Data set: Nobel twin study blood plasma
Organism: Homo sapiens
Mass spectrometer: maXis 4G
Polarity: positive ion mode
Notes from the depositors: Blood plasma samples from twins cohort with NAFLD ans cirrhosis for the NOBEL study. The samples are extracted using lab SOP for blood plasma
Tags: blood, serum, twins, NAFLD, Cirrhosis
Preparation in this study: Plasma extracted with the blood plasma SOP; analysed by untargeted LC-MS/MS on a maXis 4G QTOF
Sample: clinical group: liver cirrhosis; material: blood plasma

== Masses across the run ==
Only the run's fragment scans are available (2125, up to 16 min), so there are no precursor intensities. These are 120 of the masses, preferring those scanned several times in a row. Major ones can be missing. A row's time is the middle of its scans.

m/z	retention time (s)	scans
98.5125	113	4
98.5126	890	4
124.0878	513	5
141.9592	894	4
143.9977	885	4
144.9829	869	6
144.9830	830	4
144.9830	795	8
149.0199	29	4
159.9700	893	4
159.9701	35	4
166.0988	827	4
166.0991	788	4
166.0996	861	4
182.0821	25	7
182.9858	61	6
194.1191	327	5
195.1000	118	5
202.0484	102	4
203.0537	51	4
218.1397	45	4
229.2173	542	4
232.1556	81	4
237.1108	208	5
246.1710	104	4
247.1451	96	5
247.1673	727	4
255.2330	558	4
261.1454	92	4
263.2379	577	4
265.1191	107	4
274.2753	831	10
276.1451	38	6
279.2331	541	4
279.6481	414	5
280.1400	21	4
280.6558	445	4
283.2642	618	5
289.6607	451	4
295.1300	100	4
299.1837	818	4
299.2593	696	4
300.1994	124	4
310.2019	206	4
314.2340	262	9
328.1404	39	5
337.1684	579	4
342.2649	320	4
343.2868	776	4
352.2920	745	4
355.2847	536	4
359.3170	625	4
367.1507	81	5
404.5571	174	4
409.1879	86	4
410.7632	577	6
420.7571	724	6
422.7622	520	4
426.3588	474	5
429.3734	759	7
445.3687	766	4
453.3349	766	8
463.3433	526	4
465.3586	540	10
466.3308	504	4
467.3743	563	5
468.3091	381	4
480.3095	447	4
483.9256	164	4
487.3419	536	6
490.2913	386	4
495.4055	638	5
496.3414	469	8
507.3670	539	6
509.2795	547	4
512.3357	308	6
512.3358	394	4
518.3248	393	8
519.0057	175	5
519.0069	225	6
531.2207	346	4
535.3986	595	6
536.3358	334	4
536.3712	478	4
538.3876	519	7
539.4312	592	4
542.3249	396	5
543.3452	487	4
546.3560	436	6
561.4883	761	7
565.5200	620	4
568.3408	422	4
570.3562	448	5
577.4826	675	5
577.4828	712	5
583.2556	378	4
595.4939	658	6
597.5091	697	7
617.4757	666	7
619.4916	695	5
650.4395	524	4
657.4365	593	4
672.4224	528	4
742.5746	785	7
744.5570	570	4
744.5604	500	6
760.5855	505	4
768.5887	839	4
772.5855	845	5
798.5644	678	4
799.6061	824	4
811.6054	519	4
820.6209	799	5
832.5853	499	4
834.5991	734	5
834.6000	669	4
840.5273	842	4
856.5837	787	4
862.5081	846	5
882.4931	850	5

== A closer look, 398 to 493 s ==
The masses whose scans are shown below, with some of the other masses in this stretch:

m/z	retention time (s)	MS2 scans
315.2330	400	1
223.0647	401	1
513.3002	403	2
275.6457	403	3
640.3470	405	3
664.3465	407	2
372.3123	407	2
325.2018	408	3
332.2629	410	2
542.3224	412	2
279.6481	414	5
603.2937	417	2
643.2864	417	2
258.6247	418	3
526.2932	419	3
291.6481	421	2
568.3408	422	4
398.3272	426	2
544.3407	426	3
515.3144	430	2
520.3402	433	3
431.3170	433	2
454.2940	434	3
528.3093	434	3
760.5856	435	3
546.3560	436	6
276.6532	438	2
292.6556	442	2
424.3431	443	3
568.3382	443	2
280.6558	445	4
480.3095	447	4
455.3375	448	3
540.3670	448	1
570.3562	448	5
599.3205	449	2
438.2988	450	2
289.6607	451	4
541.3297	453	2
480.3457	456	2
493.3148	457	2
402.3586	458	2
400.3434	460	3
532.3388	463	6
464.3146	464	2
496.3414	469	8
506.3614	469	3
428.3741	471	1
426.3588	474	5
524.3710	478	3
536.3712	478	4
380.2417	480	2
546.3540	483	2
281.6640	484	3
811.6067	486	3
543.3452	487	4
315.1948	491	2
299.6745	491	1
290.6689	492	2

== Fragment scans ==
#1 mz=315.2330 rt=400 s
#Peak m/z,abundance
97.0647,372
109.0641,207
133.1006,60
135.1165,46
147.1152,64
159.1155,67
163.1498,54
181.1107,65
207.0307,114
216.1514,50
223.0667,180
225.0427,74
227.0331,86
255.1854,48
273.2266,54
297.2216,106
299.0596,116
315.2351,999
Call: Ion formula C21H31O2+; adduct and structure open.

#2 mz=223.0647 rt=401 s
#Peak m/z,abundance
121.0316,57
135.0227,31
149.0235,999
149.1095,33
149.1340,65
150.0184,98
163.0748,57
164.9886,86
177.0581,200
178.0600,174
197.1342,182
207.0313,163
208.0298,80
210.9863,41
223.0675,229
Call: Probably not a sample metabolite as such: calcium adduct ion, CaC10H15O3+. (p = 0.57)

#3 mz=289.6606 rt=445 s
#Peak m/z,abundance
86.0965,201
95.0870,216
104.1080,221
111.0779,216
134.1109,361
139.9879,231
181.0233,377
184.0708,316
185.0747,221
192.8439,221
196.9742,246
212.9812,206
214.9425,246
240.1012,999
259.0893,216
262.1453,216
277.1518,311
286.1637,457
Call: By mass alone: 86.0965 C5H12N+.

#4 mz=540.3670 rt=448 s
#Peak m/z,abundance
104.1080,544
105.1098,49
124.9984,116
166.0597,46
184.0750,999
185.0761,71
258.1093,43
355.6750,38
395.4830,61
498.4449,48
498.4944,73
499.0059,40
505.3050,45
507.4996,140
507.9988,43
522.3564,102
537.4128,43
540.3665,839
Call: Tentative composition C26H55NO8P+. A better scan would help confirm this. (p = 0.79).
Peak assignments: 104.1080 C5H14NO+; 184.0750 C5H15NO4P+; 522.3564 C26H53NO7P+ loss of H2O; 540.3665 precursor

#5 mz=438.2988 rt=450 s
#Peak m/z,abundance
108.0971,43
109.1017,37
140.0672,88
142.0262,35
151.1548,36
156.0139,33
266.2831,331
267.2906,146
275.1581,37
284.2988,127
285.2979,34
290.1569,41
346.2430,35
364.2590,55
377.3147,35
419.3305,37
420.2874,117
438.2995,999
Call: Ion formula C21H45NO6P+; adduct and structure open.

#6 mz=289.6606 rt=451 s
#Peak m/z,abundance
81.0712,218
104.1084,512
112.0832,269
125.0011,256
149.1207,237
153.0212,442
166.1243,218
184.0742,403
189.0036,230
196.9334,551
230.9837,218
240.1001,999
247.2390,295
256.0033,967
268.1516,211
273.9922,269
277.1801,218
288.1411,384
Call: By mass alone: 81.0712 C6H9+.

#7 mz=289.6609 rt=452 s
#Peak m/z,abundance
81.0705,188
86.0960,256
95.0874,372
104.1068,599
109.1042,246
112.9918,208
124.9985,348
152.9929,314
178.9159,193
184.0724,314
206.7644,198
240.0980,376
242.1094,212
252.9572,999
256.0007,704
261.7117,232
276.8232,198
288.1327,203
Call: By mass alone: 86.0960 C5H12N+, 81.0705 C6H9+.

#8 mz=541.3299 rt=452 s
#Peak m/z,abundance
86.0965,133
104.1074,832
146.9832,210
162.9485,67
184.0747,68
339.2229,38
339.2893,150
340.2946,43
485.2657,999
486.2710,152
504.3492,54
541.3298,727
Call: Losses from the precursor: C4H8 to 485.2657. By mass alone: 104.1074 C5H14NO+, 86.0965 C5H12N+.

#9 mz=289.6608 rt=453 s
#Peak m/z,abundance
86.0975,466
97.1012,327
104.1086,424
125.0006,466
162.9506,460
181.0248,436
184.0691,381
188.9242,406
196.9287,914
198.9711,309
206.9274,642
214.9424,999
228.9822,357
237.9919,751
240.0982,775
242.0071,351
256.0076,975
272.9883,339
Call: By mass alone: 86.0975 C5H12N+.

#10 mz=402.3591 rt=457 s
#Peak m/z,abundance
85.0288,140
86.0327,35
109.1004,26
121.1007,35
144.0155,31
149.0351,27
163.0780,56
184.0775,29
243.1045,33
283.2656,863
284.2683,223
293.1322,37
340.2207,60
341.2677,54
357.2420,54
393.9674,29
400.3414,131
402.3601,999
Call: Tentative composition C23H48NO4+. (p = 0.77).
Peak assignments: 85.0288 C4H5O2+; 121.1007 C9H13+; 283.2656 C18H35O2+; 402.3601 precursor

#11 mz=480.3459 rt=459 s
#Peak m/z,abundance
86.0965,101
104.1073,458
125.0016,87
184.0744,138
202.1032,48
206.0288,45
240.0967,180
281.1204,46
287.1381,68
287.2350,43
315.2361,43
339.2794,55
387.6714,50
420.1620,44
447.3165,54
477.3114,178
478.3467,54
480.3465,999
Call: C24H51NO6P+; most likely C24H50NO6P as [M+H]+. No structure assigned.

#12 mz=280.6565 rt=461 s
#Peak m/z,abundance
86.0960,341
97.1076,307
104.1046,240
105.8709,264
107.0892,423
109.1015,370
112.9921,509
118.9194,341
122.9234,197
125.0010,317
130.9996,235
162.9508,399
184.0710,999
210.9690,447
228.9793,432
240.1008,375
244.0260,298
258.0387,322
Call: Likely inorganic or metal-containing ion. A better scan would help confirm this. (p = 0.54)

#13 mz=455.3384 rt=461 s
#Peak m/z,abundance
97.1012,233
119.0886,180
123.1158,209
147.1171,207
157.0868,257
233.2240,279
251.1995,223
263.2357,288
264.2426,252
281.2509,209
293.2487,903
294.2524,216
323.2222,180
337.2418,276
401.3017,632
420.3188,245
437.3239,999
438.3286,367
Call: By mass alone: 157.0868 C8H13O3+, 147.1171 C11H15+, 97.1012 C7H13+.

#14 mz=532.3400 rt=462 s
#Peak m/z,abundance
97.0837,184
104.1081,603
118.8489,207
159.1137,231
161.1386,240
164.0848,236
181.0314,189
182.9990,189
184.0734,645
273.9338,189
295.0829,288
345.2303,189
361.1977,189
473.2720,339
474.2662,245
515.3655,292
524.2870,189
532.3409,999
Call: Tentative composition C27H51NO7P+.

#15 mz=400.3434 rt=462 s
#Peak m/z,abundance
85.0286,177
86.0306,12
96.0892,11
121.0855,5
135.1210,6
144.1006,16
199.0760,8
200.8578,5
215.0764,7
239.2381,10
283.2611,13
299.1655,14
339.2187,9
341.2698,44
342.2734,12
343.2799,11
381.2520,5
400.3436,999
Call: Ion formula C23H46NO4+; adduct and structure open. (p = 0.98). Likely class: Fatty Acyls. A better scan would help confirm this.
Peak assignments: 85.0286 C4H5O2+; 239.2381 C16H31O+; 341.2698 C20H37O4+ loss of C3H9N; 400.3436 precursor

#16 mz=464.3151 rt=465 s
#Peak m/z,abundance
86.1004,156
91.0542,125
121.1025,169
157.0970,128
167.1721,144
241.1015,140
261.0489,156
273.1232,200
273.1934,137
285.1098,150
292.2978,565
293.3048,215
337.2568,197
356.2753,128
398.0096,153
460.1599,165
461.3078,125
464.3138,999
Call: Ion formula C23H47NO6P+; adduct and structure open. A better scan would help confirm this.

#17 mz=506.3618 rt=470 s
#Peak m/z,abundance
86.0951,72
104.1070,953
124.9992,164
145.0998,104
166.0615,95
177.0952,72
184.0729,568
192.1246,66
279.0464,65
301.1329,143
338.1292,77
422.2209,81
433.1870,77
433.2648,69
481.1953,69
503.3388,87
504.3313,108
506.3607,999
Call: Likely the lipid LPC O-18:2 (C26H52NO6P, [M+H]+). (p = 0.88).
Peak assignments: 104.1070 C5H14NO+; 184.0729 C5H15NO4P+; 506.3607 precursor

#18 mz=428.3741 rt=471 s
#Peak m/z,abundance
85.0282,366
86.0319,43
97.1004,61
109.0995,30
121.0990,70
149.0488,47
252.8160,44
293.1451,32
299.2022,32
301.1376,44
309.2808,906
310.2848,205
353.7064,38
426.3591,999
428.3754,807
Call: Formula candidates: C25H50NO4+, score 0.71. Top candidate: [M+H]+ of C25H49NO4. Under C25H50NO4+: fragments: 309.2808 C20H37O2+, 85.0282 C4H5O2+.

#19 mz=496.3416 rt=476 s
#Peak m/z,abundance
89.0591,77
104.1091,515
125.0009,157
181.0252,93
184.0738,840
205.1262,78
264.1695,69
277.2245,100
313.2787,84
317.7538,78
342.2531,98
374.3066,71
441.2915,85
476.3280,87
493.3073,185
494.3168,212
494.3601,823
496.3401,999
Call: Ion formula C24H51NO7P+; adduct and structure open.

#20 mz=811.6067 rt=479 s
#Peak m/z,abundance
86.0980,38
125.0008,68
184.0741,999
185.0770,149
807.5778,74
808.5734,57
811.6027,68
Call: Likely the lipid PC 38:4 (C46H84NO8P, [M+H]+). The selected precursor is its M+1 isotope peak. (p = 0.74)

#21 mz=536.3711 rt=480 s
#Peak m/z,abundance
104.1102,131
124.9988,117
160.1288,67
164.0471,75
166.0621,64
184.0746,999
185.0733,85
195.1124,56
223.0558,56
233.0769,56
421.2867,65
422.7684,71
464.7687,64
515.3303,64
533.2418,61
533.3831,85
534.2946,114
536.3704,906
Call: Likely the lipid LPC 19:1 (C27H54NO7P, [M+H]+). (p = 0.74).
Peak assignments: 164.0471 C5H11NO3P+; 184.0746 C5H15NO4P+; 421.2867 C25H42O3P+; 536.3704 precursor

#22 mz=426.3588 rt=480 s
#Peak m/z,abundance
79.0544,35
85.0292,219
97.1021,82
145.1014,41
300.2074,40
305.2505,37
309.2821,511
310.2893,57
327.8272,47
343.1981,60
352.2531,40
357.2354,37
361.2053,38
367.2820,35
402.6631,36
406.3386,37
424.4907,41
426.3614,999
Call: Tentative composition C25H48NO4+.

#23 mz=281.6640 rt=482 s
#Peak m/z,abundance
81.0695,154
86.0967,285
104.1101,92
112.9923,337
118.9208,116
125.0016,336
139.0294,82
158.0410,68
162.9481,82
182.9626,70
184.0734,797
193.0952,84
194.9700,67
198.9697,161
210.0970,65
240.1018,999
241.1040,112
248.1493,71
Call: By mass alone: 81.0695 C6H9+.

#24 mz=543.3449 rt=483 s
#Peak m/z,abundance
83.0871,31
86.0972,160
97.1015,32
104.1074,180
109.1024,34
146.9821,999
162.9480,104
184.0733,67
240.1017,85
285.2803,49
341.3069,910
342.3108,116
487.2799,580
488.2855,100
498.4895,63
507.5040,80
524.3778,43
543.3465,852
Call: By mass alone: 104.1074 C5H14NO+, 86.0972 C5H12N+.

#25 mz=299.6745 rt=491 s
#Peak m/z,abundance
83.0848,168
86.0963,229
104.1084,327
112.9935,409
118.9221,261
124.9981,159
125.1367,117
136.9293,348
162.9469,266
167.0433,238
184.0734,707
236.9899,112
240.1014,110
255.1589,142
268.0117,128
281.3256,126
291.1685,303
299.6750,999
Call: By mass alone: 86.0963 C5H12N+, 83.0848 C6H11+.

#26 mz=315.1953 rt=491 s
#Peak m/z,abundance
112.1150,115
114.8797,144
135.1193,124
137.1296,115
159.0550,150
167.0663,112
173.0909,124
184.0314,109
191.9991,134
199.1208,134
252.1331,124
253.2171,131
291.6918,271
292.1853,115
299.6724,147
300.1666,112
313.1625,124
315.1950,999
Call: Losses from the precursor: C8H13NO5 to 112.1150.

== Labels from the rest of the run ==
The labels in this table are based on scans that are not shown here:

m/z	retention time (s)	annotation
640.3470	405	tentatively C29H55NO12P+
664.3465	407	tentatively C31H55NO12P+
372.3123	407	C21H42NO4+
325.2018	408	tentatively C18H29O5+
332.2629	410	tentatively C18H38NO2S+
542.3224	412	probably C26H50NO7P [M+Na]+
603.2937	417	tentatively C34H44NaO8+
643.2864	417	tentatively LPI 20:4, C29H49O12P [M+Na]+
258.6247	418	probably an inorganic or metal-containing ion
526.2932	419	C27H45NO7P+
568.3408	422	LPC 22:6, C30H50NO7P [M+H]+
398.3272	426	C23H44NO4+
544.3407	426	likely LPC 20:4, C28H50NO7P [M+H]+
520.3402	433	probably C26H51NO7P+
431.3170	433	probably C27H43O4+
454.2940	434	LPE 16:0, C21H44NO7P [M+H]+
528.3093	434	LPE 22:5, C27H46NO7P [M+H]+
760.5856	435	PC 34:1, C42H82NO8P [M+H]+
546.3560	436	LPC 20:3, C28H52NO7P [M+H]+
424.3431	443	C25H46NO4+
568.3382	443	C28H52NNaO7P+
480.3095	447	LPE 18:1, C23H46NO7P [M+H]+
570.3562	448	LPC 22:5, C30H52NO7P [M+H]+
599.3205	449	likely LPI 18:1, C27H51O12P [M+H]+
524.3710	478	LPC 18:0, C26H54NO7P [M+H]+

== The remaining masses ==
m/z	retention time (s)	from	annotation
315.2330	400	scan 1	probably C21H31O2+
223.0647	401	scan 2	probably a calcium adduct ion
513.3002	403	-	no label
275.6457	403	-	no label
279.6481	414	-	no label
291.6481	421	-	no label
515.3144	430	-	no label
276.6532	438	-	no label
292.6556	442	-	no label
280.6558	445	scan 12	probably an inorganic or metal-containing ion
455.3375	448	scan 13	no label
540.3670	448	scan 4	tentatively C26H55NO8P+
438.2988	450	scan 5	probably C21H45NO6P+
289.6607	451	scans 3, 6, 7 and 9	no label
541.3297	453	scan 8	no label
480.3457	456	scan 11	probably C24H50NO6P [M+H]+
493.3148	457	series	likely a PEG-type polymer or detergent, in a series 44.026 Da apart in neutral mass
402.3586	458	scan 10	tentatively C23H48NO4+
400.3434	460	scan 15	probably C23H46NO4+
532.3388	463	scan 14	tentatively C27H51NO7P+
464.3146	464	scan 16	probably C23H47NO6P+
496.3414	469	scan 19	probably C24H51NO7P+
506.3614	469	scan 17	likely LPC O-18:2, C26H52NO6P [M+H]+
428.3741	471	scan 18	no label
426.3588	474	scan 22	tentatively C25H48NO4+
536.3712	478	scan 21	likely LPC 19:1, C27H54NO7P [M+H]+
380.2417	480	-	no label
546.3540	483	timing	probably [M+Na]+ of the molecule that gives 524.3710 (LPC 18:0)
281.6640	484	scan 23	no label
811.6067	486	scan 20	perhaps an isotope peak of C46H85NO8P+
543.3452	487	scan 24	no label
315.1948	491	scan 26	no label
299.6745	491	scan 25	no label
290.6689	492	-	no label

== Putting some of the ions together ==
- At 478 s, 2 masses probably come from one molecule, LPC 18:0 (C26H54NO7P): 524.3710 [M+H]+ and 546.3540 [M+Na]+.